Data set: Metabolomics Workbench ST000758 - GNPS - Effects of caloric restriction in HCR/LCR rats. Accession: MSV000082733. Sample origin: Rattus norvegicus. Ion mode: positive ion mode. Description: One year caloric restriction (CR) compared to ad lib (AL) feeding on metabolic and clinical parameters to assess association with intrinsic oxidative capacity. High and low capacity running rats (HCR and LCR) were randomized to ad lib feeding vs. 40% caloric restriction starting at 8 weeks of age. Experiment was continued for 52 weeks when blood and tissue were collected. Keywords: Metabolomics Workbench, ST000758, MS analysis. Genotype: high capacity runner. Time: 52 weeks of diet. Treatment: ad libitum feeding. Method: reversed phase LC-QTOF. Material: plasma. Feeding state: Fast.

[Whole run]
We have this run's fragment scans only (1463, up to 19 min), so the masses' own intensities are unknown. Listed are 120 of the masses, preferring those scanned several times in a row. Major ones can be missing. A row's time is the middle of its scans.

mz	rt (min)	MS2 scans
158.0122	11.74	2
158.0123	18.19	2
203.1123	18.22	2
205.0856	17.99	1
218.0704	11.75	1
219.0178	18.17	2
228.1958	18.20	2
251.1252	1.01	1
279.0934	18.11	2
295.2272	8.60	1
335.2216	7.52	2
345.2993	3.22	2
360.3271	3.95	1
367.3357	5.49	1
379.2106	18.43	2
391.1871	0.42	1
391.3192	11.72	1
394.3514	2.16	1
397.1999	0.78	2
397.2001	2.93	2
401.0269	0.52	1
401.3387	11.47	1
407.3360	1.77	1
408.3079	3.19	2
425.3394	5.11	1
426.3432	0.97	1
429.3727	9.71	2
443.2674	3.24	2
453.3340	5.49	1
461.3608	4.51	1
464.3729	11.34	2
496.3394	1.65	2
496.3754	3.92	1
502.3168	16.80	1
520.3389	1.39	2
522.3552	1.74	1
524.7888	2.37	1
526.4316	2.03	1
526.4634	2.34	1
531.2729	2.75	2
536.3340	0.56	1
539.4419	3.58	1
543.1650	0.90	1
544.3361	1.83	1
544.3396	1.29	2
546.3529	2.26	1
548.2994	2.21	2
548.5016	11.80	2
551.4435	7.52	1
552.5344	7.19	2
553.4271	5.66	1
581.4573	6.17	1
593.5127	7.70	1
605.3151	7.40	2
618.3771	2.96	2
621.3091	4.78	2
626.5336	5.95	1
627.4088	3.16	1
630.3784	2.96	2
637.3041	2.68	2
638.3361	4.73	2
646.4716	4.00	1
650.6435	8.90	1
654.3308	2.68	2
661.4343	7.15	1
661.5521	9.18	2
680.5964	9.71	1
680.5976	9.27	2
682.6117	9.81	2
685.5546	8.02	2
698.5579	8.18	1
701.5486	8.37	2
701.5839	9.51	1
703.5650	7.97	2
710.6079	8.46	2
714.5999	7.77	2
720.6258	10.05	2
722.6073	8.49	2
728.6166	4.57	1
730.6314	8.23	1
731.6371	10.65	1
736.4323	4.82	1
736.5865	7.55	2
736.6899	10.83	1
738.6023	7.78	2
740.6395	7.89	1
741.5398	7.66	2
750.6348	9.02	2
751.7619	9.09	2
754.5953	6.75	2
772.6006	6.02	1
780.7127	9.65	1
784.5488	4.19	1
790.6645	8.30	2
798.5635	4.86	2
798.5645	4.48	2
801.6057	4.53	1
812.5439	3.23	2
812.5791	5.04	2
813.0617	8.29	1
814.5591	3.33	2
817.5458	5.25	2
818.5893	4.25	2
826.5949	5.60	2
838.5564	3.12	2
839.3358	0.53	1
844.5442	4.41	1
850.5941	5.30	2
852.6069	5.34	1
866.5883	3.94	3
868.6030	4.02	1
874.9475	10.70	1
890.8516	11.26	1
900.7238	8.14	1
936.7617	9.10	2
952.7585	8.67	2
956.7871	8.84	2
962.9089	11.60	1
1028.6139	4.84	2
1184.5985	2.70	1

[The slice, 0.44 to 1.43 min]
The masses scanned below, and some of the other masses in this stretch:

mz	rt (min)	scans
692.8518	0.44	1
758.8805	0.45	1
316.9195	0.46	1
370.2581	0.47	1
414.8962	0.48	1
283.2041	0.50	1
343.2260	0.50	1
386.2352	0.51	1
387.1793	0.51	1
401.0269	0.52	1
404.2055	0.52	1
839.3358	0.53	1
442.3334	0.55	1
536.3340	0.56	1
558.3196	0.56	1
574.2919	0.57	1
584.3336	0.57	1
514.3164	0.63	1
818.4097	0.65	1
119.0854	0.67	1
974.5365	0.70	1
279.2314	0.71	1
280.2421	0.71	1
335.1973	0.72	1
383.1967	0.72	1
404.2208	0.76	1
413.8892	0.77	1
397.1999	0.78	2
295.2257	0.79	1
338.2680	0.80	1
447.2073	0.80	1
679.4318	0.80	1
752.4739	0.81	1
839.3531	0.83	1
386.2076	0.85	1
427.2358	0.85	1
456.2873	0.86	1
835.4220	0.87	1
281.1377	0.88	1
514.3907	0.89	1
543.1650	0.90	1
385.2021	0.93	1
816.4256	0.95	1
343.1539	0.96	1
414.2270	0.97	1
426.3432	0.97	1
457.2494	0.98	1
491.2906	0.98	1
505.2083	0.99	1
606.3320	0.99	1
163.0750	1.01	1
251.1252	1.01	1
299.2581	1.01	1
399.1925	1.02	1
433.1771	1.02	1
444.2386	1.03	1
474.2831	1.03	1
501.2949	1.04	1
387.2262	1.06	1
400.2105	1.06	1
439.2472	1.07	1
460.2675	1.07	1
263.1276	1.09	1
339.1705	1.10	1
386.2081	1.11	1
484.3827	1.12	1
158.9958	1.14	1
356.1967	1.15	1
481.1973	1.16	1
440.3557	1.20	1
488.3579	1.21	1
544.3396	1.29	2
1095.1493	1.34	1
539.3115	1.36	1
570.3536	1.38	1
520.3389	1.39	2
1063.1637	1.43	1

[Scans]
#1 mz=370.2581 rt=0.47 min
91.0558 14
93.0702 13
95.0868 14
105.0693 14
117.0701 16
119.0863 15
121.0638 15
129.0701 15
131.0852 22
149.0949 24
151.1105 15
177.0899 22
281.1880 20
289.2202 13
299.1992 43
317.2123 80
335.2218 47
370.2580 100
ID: Fragment formulas: 335.2218 C20H31O4+, 317.2123 C20H29O3+, 299.1992 C20H27O2+. Likely formula C20H32O5 ([M+NH4]+, ion C20H36NO5+). Confidence 0.94.
Possible structures for C20H32O5 [M+NH4]+ (probability):
  Thromboxane A2, CCCCCC(O)C=CC1OC2CC(O2)C1CC=CCCCC(=O)O (0.47)
  levuglandin E2, CCCCCC(O)C=CC(C=O)C(CC=CCCCC(=O)O)C(C)=O (0.06)
  CCCCCC=CCC(O)C=CC1C(=O)CC(O)C1CCCC(=O)O (0.05)
  not listed (0.42)

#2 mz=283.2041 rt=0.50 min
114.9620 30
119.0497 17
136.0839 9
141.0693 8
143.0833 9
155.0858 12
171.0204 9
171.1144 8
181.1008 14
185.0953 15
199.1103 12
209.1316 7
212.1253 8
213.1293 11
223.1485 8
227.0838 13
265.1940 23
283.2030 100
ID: Precursor loses H2O to 265.1940. Small ions: 155.0858 C12H11+, 141.0693 C11H9+.

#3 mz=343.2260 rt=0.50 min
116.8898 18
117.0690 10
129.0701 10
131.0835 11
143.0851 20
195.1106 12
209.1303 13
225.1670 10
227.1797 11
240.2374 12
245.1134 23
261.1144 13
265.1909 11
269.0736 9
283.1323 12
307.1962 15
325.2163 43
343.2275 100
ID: Precursor loses H2O to 325.2163. Assigned ions: 325.2163 C22H29O2+, 143.0851 C11H11+. Composition C22H31O3+; not identified further.

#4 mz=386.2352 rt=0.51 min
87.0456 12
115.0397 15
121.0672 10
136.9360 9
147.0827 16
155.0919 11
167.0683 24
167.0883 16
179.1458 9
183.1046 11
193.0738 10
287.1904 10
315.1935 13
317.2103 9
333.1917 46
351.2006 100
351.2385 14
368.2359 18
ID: Precursor loses H2O + NH3 to 351.2006. Small ions: 115.0397 C5H7O3+.

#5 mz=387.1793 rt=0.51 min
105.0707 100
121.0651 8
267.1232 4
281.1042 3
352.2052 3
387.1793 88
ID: Fragment formulas: 121.0651 C8H9O+, 105.0707 C8H9+. Tentatively Cc1ccc(C2OC3COC(c4ccc(C)cc4)OC3C(C(O)CO)O2)cc1 (C22H26O6, [M+H]+). Confidence 0.56.
Possible structures for C22H26O6 [M+H]+ (probability):
  Cc1ccc(C2OC3COC(c4ccc(C)cc4)OC3C(C(O)CO)O2)cc1 (0.56)
  Cc1ccccc1C1(C)OC2COC(c3ccccc3)OC2C(C(O)CO)O1 (0.04)
  Cc1ccc(C2OCC(C3OC(c4ccc(C)cc4)OC3C(O)CO)O2)cc1 (0.04)
  Cc1cccc(C2OC3COC(c4cccc(C)c4)OC3C(C(O)CO)O2)c1 (0.03)
  not listed (0.33)

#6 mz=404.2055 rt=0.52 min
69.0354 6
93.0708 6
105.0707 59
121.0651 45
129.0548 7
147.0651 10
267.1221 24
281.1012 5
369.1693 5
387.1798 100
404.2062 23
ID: Appears at about the same time as scan 5, and together they fit one molecule, C22H26O6, as [M+H]+ there and [M+NH4]+ here. That would make the ion C22H30NO6+.
Possible structures for C22H26O6 [M+NH4]+ (probability):
  Cc1ccc(C2OC3COC(c4ccc(C)cc4)OC3C(C(O)CO)O2)cc1 (0.47)
  Cc1cccc(C2OC3COC(c4cccc(C)c4)OC3C(C(O)CO)O2)c1 (0.06)
  Cc1ccccc1C1OC2COC(c3ccccc3C)OC2C(C(O)CO)O1 (0.05)
  Cc1ccc(C2OCC(C3OC(c4ccc(C)cc4)OC3C(O)CO)O2)cc1 (0.04)
  not listed (0.38)

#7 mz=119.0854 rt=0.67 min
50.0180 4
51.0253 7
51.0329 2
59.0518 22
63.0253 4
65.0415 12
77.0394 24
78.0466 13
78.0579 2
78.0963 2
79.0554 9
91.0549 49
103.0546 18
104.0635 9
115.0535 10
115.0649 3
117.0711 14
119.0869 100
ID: Composition C9H11+; not identified further. May be an in-source fragment. Confidence 0.91.

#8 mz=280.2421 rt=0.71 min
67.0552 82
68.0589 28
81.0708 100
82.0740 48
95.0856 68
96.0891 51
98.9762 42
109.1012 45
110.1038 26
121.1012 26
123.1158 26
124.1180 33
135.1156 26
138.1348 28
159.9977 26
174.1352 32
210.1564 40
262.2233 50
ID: Small ions: 67.0552 C5H7+.

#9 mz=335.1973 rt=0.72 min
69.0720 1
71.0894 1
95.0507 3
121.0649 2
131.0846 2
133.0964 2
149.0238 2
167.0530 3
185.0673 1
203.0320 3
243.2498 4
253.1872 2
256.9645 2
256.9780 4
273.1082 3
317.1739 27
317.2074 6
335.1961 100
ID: Ion formula probably C21H28NaO2+. Another ion of the same compound would help confirm this.

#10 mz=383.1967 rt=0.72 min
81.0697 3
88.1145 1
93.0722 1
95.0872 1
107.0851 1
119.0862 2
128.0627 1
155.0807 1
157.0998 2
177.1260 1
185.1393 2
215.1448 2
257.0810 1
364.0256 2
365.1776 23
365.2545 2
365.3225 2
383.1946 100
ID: Small ions: 119.0862 C9H11+, 107.0851 C8H11+, 81.0697 C6H9+.

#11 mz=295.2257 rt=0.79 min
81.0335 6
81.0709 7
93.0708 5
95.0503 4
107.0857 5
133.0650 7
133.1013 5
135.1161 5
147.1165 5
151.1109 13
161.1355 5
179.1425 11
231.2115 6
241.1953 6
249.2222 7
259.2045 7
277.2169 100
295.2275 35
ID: Precursor loses H2O to 277.2169. A weak lead: FA 18:3;O, C18H30O3, [M+H]+. Confidence 0.54.

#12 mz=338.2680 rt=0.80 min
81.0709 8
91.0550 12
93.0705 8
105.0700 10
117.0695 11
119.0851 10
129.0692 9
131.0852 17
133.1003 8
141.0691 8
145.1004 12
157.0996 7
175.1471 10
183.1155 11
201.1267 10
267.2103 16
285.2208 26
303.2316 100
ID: Fragments: 303.2316 C20H31O2+, 285.2208 C20H29O+, 267.2103 C20H27+, 131.0852 C10H11+. Composition C20H36NO3+; not identified further. Confidence 0.94.

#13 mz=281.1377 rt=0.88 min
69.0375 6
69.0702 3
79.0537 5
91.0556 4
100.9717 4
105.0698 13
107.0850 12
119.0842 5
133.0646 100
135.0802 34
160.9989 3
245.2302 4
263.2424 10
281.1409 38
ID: Composition C15H21O5+; not identified further. Confidence 0.99.

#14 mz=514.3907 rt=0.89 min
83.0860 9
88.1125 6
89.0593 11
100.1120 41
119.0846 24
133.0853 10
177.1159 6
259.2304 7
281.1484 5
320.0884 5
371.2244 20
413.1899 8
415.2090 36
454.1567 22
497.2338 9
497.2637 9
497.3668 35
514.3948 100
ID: Precursor loses NH3 to 497.3668. Fragments: 497.3668 C25H53O9+, 119.0846 C9H11+. Ion formula probably C25H56NO9+. Confidence 0.81.

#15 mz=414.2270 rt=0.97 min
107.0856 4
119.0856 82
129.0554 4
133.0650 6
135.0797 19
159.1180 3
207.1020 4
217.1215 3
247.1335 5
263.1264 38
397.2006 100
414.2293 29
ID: Assigned ions: 397.2006 C24H29O5+, 263.1264 C15H19O4+, 135.0797 C9H11O+, 119.0856 C9H11+. Likely formula C24H28O5 ([M+NH4]+, ion C24H32NO5+). Confidence 0.88.

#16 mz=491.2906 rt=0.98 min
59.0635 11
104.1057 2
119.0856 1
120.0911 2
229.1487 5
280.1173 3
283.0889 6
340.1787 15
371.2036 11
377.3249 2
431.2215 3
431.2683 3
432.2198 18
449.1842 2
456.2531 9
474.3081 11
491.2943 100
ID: Precursor loses H2O + NH3 to 456.2531, C3H9N to 432.2198. Small ions: 119.0856 C9H11+.

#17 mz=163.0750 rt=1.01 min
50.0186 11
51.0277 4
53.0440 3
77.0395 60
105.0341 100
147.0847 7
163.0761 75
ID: Fragments: 105.0341 C7H5O+, 77.0395 C6H5+. Composition C10H11O2+; not identified further. Confidence 1.00.
Possible structures (probability):
  Allyl benzoate, C=CCOC(=O)c1ccccc1 as [M+H]+ (0.32)
  Benzoylacetone, CC(=O)CC(=O)c1ccccc1 as [M+H]+ (0.07)
  cyclopropyl benzoate, O=C(OC1CC1)c1ccccc1 as [M+H]+ (0.04)
  3-hydroxypropyl benzoate, O=C(OCCCO)c1ccccc1 as [M+H-H2O]+ (0.03)
  2-hydroxypropyl benzoate, CC(O)COC(=O)c1ccccc1 as [M+H-H2O]+ (0.03)
  not listed (0.51)

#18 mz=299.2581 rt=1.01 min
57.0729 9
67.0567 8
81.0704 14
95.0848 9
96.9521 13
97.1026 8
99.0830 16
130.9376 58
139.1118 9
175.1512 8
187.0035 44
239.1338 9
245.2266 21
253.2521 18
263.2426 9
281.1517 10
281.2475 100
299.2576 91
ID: Assigned ions: 281.2475 C18H33O2+, 253.2521 C17H33O+, 245.2266 C18H29+. Likely formula C18H34O3 ([M+H]+, ion C18H35O3+). Confidence 0.94.
Possible structures for C18H34O3 [M+H]+ (probability):
  10-Oxooctadecanoic acid, CCCCCCCCC(=O)CCCCCCCCC(=O)O (0.16)
  FA 18:1+1O, CCCCCCCCC1OC1CCCCCCCC(=O)O (0.07)
  9-Oxooctadecanoic acid, CCCCCCCCCC(=O)CCCCCCCC(=O)O (0.04)
  8-oxo-octadecanoic acid, CCCCCCCCCCC(=O)CCCCCCC(=O)O (0.04)
  not listed (0.69)

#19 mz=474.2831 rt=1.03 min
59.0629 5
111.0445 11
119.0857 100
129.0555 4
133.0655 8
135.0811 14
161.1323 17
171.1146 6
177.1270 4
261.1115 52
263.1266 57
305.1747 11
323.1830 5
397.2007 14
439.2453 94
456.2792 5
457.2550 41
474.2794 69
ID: Precursor loses H2O + NH3 to 439.2453. Small ions: 161.1323 C12H17+, 135.0811 C9H11O+, 119.0857 C9H11+, 111.0445 C6H7O2+. Candidate ion formulas, none certain: C25H41NNaO6+ 0.13.

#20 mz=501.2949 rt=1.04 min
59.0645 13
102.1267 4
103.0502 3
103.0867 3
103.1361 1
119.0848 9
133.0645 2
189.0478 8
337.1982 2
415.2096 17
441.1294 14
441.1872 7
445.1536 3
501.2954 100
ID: Ion formula probably C28H41N2O6+. Another ion of the same compound would help confirm this.

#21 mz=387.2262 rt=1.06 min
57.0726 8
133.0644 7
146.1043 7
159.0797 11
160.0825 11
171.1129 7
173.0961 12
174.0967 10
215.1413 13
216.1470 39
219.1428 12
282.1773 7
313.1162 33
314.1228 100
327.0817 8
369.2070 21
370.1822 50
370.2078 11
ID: Not annotated.

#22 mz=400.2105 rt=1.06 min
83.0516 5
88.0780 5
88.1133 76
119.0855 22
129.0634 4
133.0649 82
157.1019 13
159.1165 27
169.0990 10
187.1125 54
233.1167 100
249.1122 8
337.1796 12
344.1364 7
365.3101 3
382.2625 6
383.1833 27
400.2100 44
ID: Likely formula C23H26O5 ([M+NH4]+, ion C23H30NO5+). Confidence 0.93.

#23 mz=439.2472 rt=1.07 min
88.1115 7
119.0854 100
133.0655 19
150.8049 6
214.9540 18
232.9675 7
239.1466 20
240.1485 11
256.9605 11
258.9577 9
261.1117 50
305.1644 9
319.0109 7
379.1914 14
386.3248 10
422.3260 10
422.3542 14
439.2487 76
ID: Ion formula probably C27H35O5+. Confidence 0.55.

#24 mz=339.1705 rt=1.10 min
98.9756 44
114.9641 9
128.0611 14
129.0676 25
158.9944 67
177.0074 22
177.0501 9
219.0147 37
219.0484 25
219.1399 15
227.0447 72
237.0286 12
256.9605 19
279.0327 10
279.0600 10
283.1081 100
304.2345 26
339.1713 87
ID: Precursor loses C4H8 to 283.1081. Assigned product ions: 283.1081 C16H15N2O3+, 227.0447 C12H7N2O3+. Ion formula probably C20H23N2O3+.

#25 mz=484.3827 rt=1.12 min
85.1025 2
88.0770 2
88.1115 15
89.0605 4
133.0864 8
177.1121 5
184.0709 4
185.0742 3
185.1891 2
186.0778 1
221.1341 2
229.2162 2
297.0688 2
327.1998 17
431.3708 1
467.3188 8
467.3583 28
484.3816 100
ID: Assigned ions: 467.3583 C24H51O8+, 327.1998 C14H31O8+. Composition C24H54NO8+; not identified further. Confidence 0.99. Class: Organooxygen compounds.

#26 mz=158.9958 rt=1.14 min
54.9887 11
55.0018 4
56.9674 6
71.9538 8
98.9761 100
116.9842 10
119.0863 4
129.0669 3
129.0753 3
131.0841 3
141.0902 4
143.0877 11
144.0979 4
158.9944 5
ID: Reads as inorganic or metal-containing ion. Confidence 0.80.

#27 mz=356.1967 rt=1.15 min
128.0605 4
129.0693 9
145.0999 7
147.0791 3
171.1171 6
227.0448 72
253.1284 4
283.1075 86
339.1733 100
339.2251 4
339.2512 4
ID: Small ions: 171.1171 C13H15+, 129.0693 C10H9+.

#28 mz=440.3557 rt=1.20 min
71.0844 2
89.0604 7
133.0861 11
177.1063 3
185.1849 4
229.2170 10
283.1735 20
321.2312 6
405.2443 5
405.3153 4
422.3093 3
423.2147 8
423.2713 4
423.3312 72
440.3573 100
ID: Fragment formulas: 423.3312 C22H47O7+, 283.1735 C12H27O7+, 229.2170 C14H29O2+, 133.0861 C6H13O3+, 89.0604 C4H9O2+. Likely formula C22H46O7 ([M+NH4]+, ion C22H50NO7+). Confidence 0.95.
Possible structures for C22H46O7 [M+NH4]+ (probability):
  CCCCCCCCCCOCCOCCOCCOCCOCCOCCO (0.48)
  CC(C)CCCCCCCOCCOCCOCCOCCOCCOCCO (0.05)
  CCC(C)CCCCCCOCCOCCOCCOCCOCCOCCO (in silico) (0.03)
  not listed (0.44)

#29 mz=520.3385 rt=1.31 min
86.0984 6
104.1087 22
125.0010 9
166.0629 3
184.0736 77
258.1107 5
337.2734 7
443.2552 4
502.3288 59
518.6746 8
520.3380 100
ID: Composition C26H51NO7P+; not identified further. Confidence 1.00.

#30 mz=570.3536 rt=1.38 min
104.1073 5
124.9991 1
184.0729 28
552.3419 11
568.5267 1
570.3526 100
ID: Fragment formulas: 552.3419 C30H51NO6P+, 184.0729 C5H15NO4P+. [M+H]+ of LPC 22:5, C30H52NO7P (rule-based lipid annotation).

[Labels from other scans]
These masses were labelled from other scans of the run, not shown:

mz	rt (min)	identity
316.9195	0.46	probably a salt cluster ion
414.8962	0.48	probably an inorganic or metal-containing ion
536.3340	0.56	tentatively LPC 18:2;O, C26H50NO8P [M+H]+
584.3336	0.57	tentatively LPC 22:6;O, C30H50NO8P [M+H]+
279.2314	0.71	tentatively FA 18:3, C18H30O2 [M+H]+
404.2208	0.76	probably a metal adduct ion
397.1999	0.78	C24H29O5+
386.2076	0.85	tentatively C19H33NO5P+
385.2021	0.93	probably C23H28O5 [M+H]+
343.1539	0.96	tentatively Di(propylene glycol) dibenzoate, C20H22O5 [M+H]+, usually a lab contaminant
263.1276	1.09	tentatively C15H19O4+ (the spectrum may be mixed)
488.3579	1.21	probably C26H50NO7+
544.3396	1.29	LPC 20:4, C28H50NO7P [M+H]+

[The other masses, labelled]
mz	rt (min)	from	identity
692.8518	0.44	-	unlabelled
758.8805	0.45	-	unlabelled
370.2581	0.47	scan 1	probably C20H32O5 [M+NH4]+
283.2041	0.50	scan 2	unlabelled
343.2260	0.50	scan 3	probably C22H31O3+
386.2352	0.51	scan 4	unlabelled
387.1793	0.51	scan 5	tentatively Cc1ccc(C2OC3COC(c4ccc(C)cc4)OC3C(C(O)CO)O2)cc1, C22H26O6 [M+H]+
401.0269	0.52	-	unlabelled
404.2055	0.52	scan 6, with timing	probably [M+NH4]+ of the molecule that gives 387.1793 (C22H26O6)
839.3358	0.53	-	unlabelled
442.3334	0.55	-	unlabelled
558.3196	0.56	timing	probably [M+Na]+ of the molecule that gives 536.3340 (tentatively LPC 18:2;O)
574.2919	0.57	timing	probably [M+K]+ of the molecule that gives 536.3340 (tentatively LPC 18:2;O)
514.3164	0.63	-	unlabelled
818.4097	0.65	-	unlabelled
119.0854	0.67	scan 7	probably C9H11+
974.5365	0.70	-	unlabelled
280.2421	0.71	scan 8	unlabelled
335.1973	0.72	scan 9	tentatively C21H28NaO2+
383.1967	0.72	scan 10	unlabelled
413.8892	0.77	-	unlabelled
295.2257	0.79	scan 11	tentatively FA 18:3;O, C18H30O3 [M+H]+
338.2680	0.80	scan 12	C20H36NO3+
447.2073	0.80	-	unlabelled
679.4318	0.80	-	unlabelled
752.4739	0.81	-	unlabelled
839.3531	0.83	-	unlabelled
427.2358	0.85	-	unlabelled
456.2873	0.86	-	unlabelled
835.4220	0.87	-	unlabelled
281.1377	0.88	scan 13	C15H21O5+
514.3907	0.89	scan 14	tentatively C25H56NO9+
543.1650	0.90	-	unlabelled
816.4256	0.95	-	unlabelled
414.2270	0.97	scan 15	probably C24H28O5 [M+NH4]+
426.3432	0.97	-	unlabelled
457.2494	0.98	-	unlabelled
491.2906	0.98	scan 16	unlabelled
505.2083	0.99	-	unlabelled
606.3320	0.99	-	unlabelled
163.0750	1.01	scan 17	C10H11O2+
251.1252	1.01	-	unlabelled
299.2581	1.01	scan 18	probably C18H34O3 [M+H]+
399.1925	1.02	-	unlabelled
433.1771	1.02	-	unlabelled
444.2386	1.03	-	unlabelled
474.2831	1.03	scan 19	unlabelled
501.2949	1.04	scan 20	tentatively C28H41N2O6+
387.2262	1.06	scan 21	unlabelled
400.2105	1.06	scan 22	probably C23H26O5 [M+NH4]+
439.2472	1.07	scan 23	tentatively C27H35O5+
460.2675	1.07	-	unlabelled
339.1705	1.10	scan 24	tentatively C20H23N2O3+
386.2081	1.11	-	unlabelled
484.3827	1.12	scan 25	C24H54NO8+
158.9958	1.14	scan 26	probably an inorganic or metal-containing ion
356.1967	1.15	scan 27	unlabelled
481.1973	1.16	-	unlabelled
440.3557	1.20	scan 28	probably C22H46O7 [M+NH4]+
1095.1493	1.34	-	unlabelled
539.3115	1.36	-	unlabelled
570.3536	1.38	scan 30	LPC 22:5, C30H52NO7P [M+H]+
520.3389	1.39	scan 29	C26H51NO7P+
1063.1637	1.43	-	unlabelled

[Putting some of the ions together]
- At 0.51 min, 2 masses probably come from one molecule, tentatively Cc1ccc(C2OC3COC(c4ccc(C)cc4)OC3C(C(O)CO)O2)cc1 (C22H26O6): 387.1793 [M+H]+ and 404.2055 [M+NH4]+.
- At 0.56 min, 3 masses probably come from one molecule, tentatively LPC 18:2;O (C26H50NO8P): 536.3340 [M+H]+, 558.3196 [M+Na]+ and 574.2919 [M+K]+.